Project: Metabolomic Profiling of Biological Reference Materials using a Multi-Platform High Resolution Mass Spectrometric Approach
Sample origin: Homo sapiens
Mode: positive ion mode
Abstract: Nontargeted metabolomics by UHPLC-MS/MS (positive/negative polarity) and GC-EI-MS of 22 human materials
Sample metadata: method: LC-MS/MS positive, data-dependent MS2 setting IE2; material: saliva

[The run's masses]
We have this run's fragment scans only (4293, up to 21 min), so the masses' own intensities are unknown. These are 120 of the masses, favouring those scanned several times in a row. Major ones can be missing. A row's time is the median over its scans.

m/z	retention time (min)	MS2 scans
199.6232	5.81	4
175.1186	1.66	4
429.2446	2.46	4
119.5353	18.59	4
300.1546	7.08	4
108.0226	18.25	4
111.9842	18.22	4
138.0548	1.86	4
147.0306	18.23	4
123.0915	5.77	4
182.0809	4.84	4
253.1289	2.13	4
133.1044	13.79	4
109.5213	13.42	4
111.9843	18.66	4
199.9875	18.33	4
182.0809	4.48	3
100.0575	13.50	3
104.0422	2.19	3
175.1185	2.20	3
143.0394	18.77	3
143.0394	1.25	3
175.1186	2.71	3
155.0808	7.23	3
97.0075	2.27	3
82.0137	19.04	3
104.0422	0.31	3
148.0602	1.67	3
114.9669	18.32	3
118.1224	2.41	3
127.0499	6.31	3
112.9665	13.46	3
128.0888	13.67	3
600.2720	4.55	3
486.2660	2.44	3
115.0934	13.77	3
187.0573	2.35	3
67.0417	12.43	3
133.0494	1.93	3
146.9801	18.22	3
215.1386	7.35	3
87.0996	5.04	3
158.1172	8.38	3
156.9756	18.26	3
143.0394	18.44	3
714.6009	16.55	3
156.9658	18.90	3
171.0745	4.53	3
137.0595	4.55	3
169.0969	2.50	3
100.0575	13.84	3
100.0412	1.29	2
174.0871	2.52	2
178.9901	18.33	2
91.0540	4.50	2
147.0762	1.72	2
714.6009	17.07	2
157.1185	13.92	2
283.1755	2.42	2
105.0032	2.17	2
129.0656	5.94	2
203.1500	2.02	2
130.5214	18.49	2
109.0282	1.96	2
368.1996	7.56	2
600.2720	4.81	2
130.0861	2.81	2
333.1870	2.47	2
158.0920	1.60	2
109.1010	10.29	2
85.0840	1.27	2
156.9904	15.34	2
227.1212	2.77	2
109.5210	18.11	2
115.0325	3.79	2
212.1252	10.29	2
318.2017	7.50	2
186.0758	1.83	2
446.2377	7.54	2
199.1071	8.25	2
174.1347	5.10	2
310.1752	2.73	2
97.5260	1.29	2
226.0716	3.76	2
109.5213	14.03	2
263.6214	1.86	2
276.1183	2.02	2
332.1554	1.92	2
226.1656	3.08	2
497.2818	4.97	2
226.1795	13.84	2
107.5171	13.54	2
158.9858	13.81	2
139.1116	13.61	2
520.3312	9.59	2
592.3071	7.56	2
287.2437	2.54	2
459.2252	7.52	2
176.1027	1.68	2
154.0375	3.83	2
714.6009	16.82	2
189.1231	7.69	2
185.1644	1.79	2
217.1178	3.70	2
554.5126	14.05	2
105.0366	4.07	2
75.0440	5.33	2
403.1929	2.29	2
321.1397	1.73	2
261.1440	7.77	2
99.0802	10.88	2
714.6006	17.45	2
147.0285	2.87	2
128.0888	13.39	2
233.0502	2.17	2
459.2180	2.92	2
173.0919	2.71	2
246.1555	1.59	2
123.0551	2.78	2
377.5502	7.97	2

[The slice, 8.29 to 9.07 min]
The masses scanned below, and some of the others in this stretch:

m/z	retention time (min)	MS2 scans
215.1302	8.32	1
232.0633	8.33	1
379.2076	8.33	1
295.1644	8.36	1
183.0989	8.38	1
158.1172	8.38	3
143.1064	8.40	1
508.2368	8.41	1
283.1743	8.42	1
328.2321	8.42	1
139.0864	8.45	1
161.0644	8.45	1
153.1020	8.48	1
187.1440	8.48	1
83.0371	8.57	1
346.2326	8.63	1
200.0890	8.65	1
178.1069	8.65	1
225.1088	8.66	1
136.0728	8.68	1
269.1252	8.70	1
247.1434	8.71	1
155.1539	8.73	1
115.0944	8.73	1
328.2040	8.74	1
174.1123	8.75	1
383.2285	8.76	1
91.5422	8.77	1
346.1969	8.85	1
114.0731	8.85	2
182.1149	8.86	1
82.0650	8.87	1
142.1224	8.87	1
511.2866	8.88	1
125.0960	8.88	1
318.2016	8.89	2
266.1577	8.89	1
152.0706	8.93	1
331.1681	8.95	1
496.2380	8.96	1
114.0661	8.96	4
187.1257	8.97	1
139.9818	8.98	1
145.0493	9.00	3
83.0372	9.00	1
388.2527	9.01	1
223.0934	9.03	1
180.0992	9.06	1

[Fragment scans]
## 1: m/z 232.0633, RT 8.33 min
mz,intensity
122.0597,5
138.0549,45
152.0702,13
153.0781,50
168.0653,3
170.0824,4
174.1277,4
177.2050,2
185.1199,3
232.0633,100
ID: [M+H]+ of C9H13NO4S; best candidate, uncertain: 3,4-dimethoxy-2-(methylsulfonylmethyl)pyridine, COc1ccnc(CS(C)(=O)=O)c1OC. (p = 0.54). Likely class: Pyridines and derivatives.
Fragment ions: m/z 122.0597 C7H8NO+; m/z 138.0549 C7H8NO2+ loss of C2H6O2S; m/z 152.0702 C8H10NO2+ loss of CH4O2S; m/z 153.0781 C8H11NO2+•; m/z 168.0653 C8H10NO3+ loss of CH4OS; m/z 232.0633 precursor
Chance of each structure for C9H13NO4S [M+H]+: 3,4-dimethoxy-2-(methylsulfonylmethyl)pyridine, COc1ccnc(CS(C)(=O)=O)c1OC, p=54%; other, p=46%

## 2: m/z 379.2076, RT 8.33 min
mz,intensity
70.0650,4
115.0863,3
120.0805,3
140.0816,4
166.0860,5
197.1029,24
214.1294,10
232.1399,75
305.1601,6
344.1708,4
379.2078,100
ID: Likely Gly-Arg-Phe, NCC(=O)NC(CCCN=C(N)N)C(=O)NC(Cc1ccccc1)C(=O)O or a close isomer (C17H26N6O4, [M+H]+). (p = 0.71). Likely class: Polypeptides.
Fragment ions: m/z 70.0650 C4H8N+; m/z 115.0863 C5H11N2O+; m/z 120.0805 C8H10N+; m/z 140.0816 C6H10N3O+; m/z 166.0860 C9H12NO2+; m/z 197.1029 C8H13N4O2+; m/z 214.1294 C8H16N5O2+; m/z 232.1399 C8H18N5O3+; m/z 305.1601 C15H21N4O3+ loss of C2H6N2O; m/z 344.1708 C17H22N5O3+ loss of H2O + NH3; m/z 379.2078 precursor

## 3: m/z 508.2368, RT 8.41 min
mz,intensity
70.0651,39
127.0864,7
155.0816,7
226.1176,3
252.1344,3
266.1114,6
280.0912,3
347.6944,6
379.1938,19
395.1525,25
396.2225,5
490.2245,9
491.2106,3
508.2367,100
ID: Tentative composition C21H35N5NaO8+. (p = 0.55).
Fragment ions: m/z 70.0651 C4H8N+; m/z 127.0864 C6H11N2O+; m/z 155.0816 C7H11N2O2+; m/z 226.1176 C10H16N3O3+; m/z 252.1344 C12H18N3O3+; m/z 266.1114 C10H17N3NaO4+; m/z 379.1938 C16H28N4NaO5+; m/z 395.1525 C15H24N4NaO7+; m/z 491.2106 C21H32N4NaO8+ loss of NH3; m/z 508.2367 precursor

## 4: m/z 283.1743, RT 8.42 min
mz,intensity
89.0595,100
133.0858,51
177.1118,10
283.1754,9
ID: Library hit: Hexaethylene glycol; C12H26O7; [M+H]+; C(O)COCCOCCOCCOCCOCCO. Class: Organooxygen compounds.
Fragment ions: m/z 89.0595 C4H9O2+; m/z 133.0858 C6H13O3+; m/z 177.1118 C8H17O4+; m/z 283.1754 precursor

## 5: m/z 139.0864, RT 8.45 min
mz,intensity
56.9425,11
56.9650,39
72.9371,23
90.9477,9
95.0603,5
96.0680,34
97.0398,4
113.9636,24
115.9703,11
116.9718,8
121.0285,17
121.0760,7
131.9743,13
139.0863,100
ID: Precursor loses H2O to 121.0760, C3H6 to 97.0398. Fragments with one fitting formula: 121.0760 C7H9N2+, 97.0398 C4H5N2O+, 95.0603 C5H7N2+. No formula scored well. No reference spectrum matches.

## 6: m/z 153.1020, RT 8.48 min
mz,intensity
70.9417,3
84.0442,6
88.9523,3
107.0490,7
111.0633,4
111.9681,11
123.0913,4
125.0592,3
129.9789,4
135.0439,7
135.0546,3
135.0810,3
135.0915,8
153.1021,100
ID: Tentative composition C8H13N2O+.

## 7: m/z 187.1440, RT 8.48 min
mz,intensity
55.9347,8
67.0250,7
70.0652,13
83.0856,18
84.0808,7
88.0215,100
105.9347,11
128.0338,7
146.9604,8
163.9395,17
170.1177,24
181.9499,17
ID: Ion formula C9H19N2O2+; adduct and structure open. A better scan would help confirm this.

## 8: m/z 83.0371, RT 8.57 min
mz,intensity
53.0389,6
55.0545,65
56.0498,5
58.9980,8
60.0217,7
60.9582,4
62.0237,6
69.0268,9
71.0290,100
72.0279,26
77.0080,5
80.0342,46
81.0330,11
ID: Fragments with one fitting formula: 53.0389 C4H5+. No formula scored well. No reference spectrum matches.

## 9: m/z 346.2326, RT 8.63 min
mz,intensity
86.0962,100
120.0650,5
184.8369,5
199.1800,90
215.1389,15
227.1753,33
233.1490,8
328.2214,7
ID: Likely formula C16H31N3O5 ([M+H]+, ion C16H32N3O5+). (p = 1.00). Likely class: Polypeptides.
Fragment ions: m/z 86.0962 C5H12N+; m/z 120.0650 C4H10NO3+; m/z 199.1800 C11H23N2O+; m/z 215.1389 C10H19N2O3+; m/z 227.1753 C12H23N2O2+; m/z 233.1490 C10H21N2O4+; m/z 328.2214 C16H30N3O4+ loss of H2O

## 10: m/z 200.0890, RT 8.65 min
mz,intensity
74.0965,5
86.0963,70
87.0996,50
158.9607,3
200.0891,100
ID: Ion formula C7H15NNaO4+; adduct and structure open. Another ion of the same compound would help confirm this. (p = 0.91).
Fragment ions: m/z 74.0965 C4H12N+; m/z 86.0963 C5H12N+; m/z 200.0891 precursor

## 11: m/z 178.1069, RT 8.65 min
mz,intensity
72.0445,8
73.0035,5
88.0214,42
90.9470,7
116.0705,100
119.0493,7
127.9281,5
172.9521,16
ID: Ion formula C7H16NO4+; adduct and structure open. Another ion of the same compound would help confirm this. (p = 0.91).
Fragment ions: m/z 72.0445 C3H6NO+; m/z 116.0705 C5H10NO2+ loss of C2H6O2

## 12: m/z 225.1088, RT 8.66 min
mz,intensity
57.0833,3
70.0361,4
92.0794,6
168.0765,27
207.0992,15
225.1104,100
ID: Tentative composition C10H18NaO4+. A better scan would help confirm this.

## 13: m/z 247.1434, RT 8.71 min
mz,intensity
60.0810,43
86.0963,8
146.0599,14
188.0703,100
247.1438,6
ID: Ion formula C14H19N2O2+; adduct and structure open. (p = 1.00). Likely class: Carboxylic acids and derivatives.
Fragment ions: m/z 60.0810 C3H10N+; m/z 86.0963 C5H12N+; m/z 146.0599 C9H8NO+; m/z 188.0703 C11H10NO2+ loss of C3H9N; m/z 247.1438 precursor

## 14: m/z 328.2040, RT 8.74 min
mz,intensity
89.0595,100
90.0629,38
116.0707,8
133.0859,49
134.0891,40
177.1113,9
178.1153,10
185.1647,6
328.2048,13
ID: C14H30O8, seen as [M+H]+; assigned to heptaethylene glycol, OCCOCCOCCOCCOCCOCCOCCO. (p = 0.92) Likely class: Organooxygen compounds. What was isolated is the M+1 isotope of that ion.

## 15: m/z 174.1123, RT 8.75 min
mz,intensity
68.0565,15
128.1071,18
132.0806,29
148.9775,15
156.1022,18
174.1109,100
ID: Likely formula C8H15NO3 ([M+H]+, ion C8H16NO3+).

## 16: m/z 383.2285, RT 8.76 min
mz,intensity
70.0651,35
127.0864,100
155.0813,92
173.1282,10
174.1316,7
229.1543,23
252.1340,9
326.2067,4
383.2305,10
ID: Likely formula C18H30N4O5 ([M+H]+, ion C18H31N4O5+). (p = 0.98). Likely class: Polypeptides.
Fragment ions: m/z 70.0651 C4H8N+; m/z 127.0864 C6H11N2O+; m/z 155.0813 C7H11N2O2+; m/z 173.1282 C8H17N2O2+; m/z 229.1543 C11H21N2O3+; m/z 252.1340 C12H18N3O3+; m/z 326.2067 C16H28N3O4+ loss of C2H3NO; m/z 383.2305 precursor
Chance of each structure for C18H30N4O5 [M+H]+: CC(C)CC(NC(=O)C1CCCN1C(=O)C1CCCN1C(=O)CN)C(=O)O (in silico), p=10%; CCC(C)C(NC(=O)C1CCCN1C(=O)C1CCCN1C(=O)CN)C(=O)O (in silico), p=6%; other, p=84%

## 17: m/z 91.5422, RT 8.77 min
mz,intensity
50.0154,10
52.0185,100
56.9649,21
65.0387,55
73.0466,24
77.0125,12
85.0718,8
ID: No formula scored well. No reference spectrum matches.

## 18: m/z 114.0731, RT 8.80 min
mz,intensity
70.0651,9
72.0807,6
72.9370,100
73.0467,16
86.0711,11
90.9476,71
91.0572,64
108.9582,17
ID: No formula scored well. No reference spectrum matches.

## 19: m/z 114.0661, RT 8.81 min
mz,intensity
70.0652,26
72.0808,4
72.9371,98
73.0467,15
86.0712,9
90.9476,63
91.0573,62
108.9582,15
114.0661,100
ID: Tentative composition C4H8N3O+. This spectrum alone may not be enough to confirm it. Much of the strong signal is not assigned to this ion.

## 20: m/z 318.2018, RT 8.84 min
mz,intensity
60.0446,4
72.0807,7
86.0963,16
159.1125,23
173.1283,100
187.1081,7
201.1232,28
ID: Likely formula C14H27N3O5 ([M+H]+, ion C14H28N3O5+). (p = 0.97). Likely class: Carboxylic acids and derivatives.
Fragment ions: m/z 60.0446 C2H6NO+; m/z 72.0807 C4H10N+; m/z 86.0963 C5H12N+; m/z 159.1125 C7H15N2O2+; m/z 173.1283 C8H17N2O2+; m/z 187.1081 C8H15N2O3+; m/z 201.1232 C9H17N2O3+
Chance of each structure for C14H27N3O5 [M+H]+: Ser-Val-Ile, CCC(C)C(NC(=O)C(NC(=O)C(N)CO)C(C)C)C(=O)O, p=20%; Ser-Val-Leu, CC(C)CC(NC(=O)C(NC(=O)C(N)CO)C(C)C)C(=O)O, p=15%; Ser-Leu-Val, CC(C)CC(NC(=O)C(N)CO)C(=O)NC(C(=O)O)C(C)C, p=7%; other, p=58%

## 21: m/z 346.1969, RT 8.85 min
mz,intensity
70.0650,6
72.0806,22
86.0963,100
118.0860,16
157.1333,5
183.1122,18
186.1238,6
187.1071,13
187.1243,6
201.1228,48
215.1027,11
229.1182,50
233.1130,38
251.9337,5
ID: Likely formula C15H27N3O6 ([M+H]+, ion C15H28N3O6+). (p = 0.99). Likely class: Polypeptides.
Fragment ions: m/z 70.0650 C4H8N+; m/z 72.0806 C4H10N+; m/z 86.0963 C5H12N+; m/z 118.0860 C5H12NO2+; m/z 157.1333 C8H17N2O+; m/z 183.1122 C9H15N2O2+; m/z 186.1238 C8H16N3O2+; m/z 187.1071 C8H15N2O3+; m/z 201.1228 C9H17N2O3+; m/z 215.1027 C9H15N2O4+; m/z 229.1182 C10H17N2O4+; m/z 233.1130 C9H17N2O5+
Chance of each structure for C15H27N3O6 [M+H]+: Ile-Asp-Val, CCC(C)C(N)C(=O)NC(CC(=O)O)C(=O)NC(C(=O)O)C(C)C, p=48%; Leu-Asp-Val, CC(C)CC(N)C(=O)NC(CC(=O)O)C(=O)NC(C(=O)O)C(C)C, p=17%; other, p=35%

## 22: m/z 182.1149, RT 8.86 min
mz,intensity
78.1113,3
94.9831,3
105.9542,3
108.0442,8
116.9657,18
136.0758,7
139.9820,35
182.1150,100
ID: Ion formula C8H17NNaO2+; adduct and structure open. Another ion of the same compound would help confirm this.

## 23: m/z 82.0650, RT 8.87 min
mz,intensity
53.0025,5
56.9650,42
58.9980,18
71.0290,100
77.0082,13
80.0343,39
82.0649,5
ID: Ion formula C5H8N+; adduct and structure open. Another ion of the same compound would help confirm this. Much of the strong signal is not assigned to this ion.

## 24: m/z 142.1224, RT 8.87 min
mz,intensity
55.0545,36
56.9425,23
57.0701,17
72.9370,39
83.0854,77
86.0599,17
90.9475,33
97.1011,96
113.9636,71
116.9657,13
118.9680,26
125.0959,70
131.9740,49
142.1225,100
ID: Ion formula C8H16NO+; adduct and structure open. (p = 0.99).
Fragment ions: m/z 55.0545 C4H7+ loss of C4H9NO; m/z 57.0701 C4H9+ loss of C4H7NO; m/z 83.0854 C6H11+ loss of C2H5NO; m/z 86.0599 C4H8NO+ loss of C4H8; m/z 97.1011 C7H13+ loss of CH3NO; m/z 125.0959 C8H13O+ loss of NH3; m/z 142.1225 precursor

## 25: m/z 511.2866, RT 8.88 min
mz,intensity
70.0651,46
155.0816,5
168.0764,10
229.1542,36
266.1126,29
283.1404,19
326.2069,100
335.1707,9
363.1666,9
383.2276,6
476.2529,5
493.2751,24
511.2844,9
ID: Likely formula C23H38N6O7 ([M+H]+, ion C23H39N6O7+). (p = 0.97). Likely class: Polypeptides.
Fragment ions: m/z 70.0651 C4H8N+; m/z 155.0816 C7H11N2O2+; m/z 168.0764 C7H10N3O2+; m/z 229.1542 C11H21N2O3+; m/z 266.1126 C12H16N3O4+; m/z 283.1404 C12H19N4O4+; m/z 326.2069 C16H28N3O4+; m/z 335.1707 C16H23N4O4+; m/z 363.1666 C17H23N4O5+; m/z 383.2276 C18H31N4O5+; m/z 493.2751 C23H37N6O6+ loss of H2O; m/z 511.2844 precursor

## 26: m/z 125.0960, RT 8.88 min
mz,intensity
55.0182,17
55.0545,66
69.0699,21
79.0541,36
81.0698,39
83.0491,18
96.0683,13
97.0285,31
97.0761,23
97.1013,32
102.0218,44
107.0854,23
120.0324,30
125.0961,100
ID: Ion formula C8H13O+; adduct and structure open. (p = 1.00).
Fragment ions: m/z 55.0182 C3H3O+ loss of C5H10; m/z 55.0545 C4H7+ loss of C4H6O; m/z 69.0699 C5H9+ loss of C3H4O; m/z 79.0541 C6H7+ loss of C2H6O; m/z 81.0698 C6H9+ loss of C2H4O; m/z 83.0491 C5H7O+ loss of C3H6; m/z 97.1013 C7H13+ loss of CO; m/z 107.0854 C8H11+ loss of H2O; m/z 125.0961 precursor

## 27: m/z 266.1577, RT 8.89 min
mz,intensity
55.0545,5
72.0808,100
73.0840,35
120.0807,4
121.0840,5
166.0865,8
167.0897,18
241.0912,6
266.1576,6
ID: [M+H]+ of C14H20N2O3; a weak lead is Valylphenylalanine, CC(C)C(N)C(=O)NC(Cc1ccccc1)C(=O)O or something close to it. What was isolated is the M+1 isotope of that ion. (p = 0.53)

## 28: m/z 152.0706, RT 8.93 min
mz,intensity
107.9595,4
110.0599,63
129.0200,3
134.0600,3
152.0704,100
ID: Likely Acetaminophen, CC(=O)Nc1ccc(O)cc1 (C8H9NO2, [M+H]+). (p = 0.71).
Fragment ions: m/z 110.0599 C6H8NO+ loss of C2H2O; m/z 134.0600 C8H8NO+ loss of H2O; m/z 152.0704 precursor
Chance of each structure for C8H9NO2 [M+H]+: Acetaminophen, CC(=O)Nc1ccc(O)cc1, p=71%; other, p=29%

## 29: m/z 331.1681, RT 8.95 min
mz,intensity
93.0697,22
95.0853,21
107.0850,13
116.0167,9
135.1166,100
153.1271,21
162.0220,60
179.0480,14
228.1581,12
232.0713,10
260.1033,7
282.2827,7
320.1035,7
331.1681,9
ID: Ion formula C15H27N2O4S+; adduct and structure open. (p = 0.95). Likely class: Carboxylic acids and derivatives.
Fragment ions: m/z 93.0697 C7H9+; m/z 95.0853 C7H11+; m/z 107.0850 C8H11+; m/z 116.0167 C4H6NOS+; m/z 135.1166 C10H15+; m/z 153.1271 C10H17O+; m/z 162.0220 C5H8NO3S+; m/z 228.1581 C12H22NO3+; m/z 331.1681 precursor

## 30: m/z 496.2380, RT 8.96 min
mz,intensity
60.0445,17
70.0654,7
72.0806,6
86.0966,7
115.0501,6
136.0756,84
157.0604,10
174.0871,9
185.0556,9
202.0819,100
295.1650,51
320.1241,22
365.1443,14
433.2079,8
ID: Likely formula C22H33N5O8 ([M+H]+, ion C22H34N5O8+). (p = 0.97). Likely class: Polypeptides.
Fragment ions: m/z 60.0445 C2H6NO+; m/z 70.0654 C4H8N+; m/z 72.0806 C4H10N+; m/z 86.0966 C5H12N+; m/z 115.0501 C4H7N2O2+; m/z 136.0756 C8H10NO+; m/z 157.0604 C6H9N2O3+; m/z 174.0871 C6H12N3O3+; m/z 185.0556 C7H9N2O4+; m/z 202.0819 C7H12N3O4+; m/z 295.1650 C15H23N2O4+; m/z 320.1241 C15H18N3O5+; m/z 365.1443 C16H21N4O6+; m/z 433.2079 C21H29N4O6+ loss of CH5NO2
Chance of each structure for C22H33N5O8 [M+H]+: CC(C)CC(NC(=O)C(Cc1ccc(O)cc1)NC(=O)C(CC(N)=O)NC(=O)C(N)CO)C(=O)O (in silico), p=9%; CCC(C)C(NC(=O)C(Cc1ccc(O)cc1)NC(=O)C(CC(N)=O)NC(=O)C(N)CO)C(=O)O (in silico), p=6%; other, p=85%

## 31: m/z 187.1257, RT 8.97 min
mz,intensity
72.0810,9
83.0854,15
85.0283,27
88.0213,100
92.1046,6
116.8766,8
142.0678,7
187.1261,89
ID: Likely formula C9H18N2S ([M+H]+, ion C9H19N2S+). (p = 0.71).
Fragment ions: m/z 72.0810 C4H10N+; m/z 83.0854 C6H11+; m/z 88.0213 C3H6NS+ loss of C6H13N; m/z 142.0678 C7H12NS+ loss of C2H7N; m/z 187.1261 precursor
Chance of each structure for C9H18N2S [M+H]+: 3-cyclohexyl-1,1-dimethylthiourea, CN(C)C(=S)NC1CCCCC1, p=6%; 1-cyclohexyl-3-ethylthiourea, CCNC(=S)NC1CCCCC1, p=5%; CSCC(N)=NC1CCCCC1 (in silico), p=3%; other, p=86%

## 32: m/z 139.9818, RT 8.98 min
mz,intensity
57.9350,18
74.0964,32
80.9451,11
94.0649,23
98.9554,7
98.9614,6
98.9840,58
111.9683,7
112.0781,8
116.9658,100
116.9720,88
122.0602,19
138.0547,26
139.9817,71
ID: Likely inorganic or metal-containing ion. (p = 0.80)

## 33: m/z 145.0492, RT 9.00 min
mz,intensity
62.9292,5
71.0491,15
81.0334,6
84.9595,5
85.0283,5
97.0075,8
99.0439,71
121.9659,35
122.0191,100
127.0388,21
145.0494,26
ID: Ion formula C6H9O4+; adduct and structure open. Much of the strong signal is not assigned to this ion.

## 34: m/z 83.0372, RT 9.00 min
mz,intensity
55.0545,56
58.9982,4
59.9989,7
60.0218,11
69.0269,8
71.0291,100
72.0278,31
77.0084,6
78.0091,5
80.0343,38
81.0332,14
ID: No formula scored well. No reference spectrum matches.

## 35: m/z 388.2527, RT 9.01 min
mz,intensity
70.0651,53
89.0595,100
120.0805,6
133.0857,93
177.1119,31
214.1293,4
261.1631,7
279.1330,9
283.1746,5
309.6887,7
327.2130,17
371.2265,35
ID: Ion formula C16H38NO9+; adduct and structure open. (p = 0.99). Likely class: Organooxygen compounds.
Fragment ions: m/z 89.0595 C4H9O2+; m/z 133.0857 C6H13O3+; m/z 177.1119 C8H17O4+; m/z 283.1746 C12H27O7+; m/z 371.2265 C16H35O9+ loss of NH3

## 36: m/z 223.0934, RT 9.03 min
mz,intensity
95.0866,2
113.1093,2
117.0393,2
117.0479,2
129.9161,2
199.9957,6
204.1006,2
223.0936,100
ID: Tentative composition C10H16NaO4+.

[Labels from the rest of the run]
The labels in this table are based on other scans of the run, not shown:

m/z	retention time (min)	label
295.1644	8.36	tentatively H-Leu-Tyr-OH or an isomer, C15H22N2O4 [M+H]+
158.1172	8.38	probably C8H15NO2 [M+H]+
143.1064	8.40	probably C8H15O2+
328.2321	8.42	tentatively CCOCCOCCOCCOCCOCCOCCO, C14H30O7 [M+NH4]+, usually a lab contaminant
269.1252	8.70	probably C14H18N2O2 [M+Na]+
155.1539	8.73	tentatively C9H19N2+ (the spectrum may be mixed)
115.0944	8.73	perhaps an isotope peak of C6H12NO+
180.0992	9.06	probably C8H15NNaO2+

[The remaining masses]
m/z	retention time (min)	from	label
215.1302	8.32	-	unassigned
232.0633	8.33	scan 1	tentatively 3,4-dimethoxy-2-(methylsulfonylmethyl)pyridine, C9H13NO4S [M+H]+
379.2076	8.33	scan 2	likely Gly-Arg-Phe or an isomer, C17H26N6O4 [M+H]+
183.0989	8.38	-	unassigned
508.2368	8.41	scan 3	tentatively C21H35N5NaO8+
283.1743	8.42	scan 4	putatively Hexaethylene glycol, C12H26O7 [M+H]+, usually a lab contaminant
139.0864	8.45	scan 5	unassigned
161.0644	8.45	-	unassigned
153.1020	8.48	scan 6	tentatively C8H13N2O+
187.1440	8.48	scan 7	probably C9H19N2O2+
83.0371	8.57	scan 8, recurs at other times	unassigned (perhaps background, or a peak's tail)
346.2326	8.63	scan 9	probably C16H31N3O5 [M+H]+
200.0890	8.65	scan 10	probably C7H15NNaO4+
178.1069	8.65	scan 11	probably C7H16NO4+
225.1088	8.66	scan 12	tentatively C10H18NaO4+
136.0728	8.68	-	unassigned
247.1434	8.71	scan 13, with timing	probably [M+H]+ of the molecule that gives 269.1252 (C14H18N2O2)
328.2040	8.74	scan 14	perhaps an isotope peak of C14H31O8+
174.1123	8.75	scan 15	probably C8H15NO3 [M+H]+
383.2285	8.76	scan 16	probably C18H30N4O5 [M+H]+
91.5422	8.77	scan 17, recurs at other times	unassigned (perhaps background, or a peak's tail)
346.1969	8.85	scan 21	probably C15H27N3O6 [M+H]+
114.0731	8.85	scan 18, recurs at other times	unassigned (perhaps background, or a peak's tail)
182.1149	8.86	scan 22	probably C8H17NNaO2+
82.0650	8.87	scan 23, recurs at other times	probably C5H8N+ (the spectrum may be mixed) (perhaps background, or a peak's tail)
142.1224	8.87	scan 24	C8H16NO+
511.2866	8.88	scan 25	probably C23H38N6O7 [M+H]+
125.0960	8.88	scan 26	C8H13O+
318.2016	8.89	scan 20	probably C14H27N3O5 [M+H]+
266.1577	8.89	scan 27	perhaps an isotope peak of C14H21N2O3+
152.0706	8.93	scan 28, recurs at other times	likely Acetaminophen, C8H9NO2 [M+H]+ (perhaps background, or a peak's tail)
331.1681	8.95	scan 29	C15H27N2O4S+
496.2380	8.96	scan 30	probably C22H33N5O8 [M+H]+
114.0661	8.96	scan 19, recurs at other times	tentatively C4H8N3O+ (the spectrum may be mixed) (perhaps background, or a peak's tail)
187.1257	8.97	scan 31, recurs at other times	probably C9H18N2S [M+H]+ (perhaps background, or a peak's tail)
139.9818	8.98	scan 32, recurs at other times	probably an inorganic or metal-containing ion (perhaps background, or a peak's tail)
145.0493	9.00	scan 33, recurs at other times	probably C6H9O4+ (the spectrum may be mixed) (perhaps background, or a peak's tail)
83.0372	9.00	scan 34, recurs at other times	unassigned (perhaps background, or a peak's tail)
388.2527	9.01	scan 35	C16H38NO9+
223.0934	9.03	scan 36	tentatively C10H16NaO4+

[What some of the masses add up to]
- At 8.70 min, 2 masses probably come from one molecule, C14H18N2O2: 269.1252 [M+Na]+ and 247.1434 [M+H]+.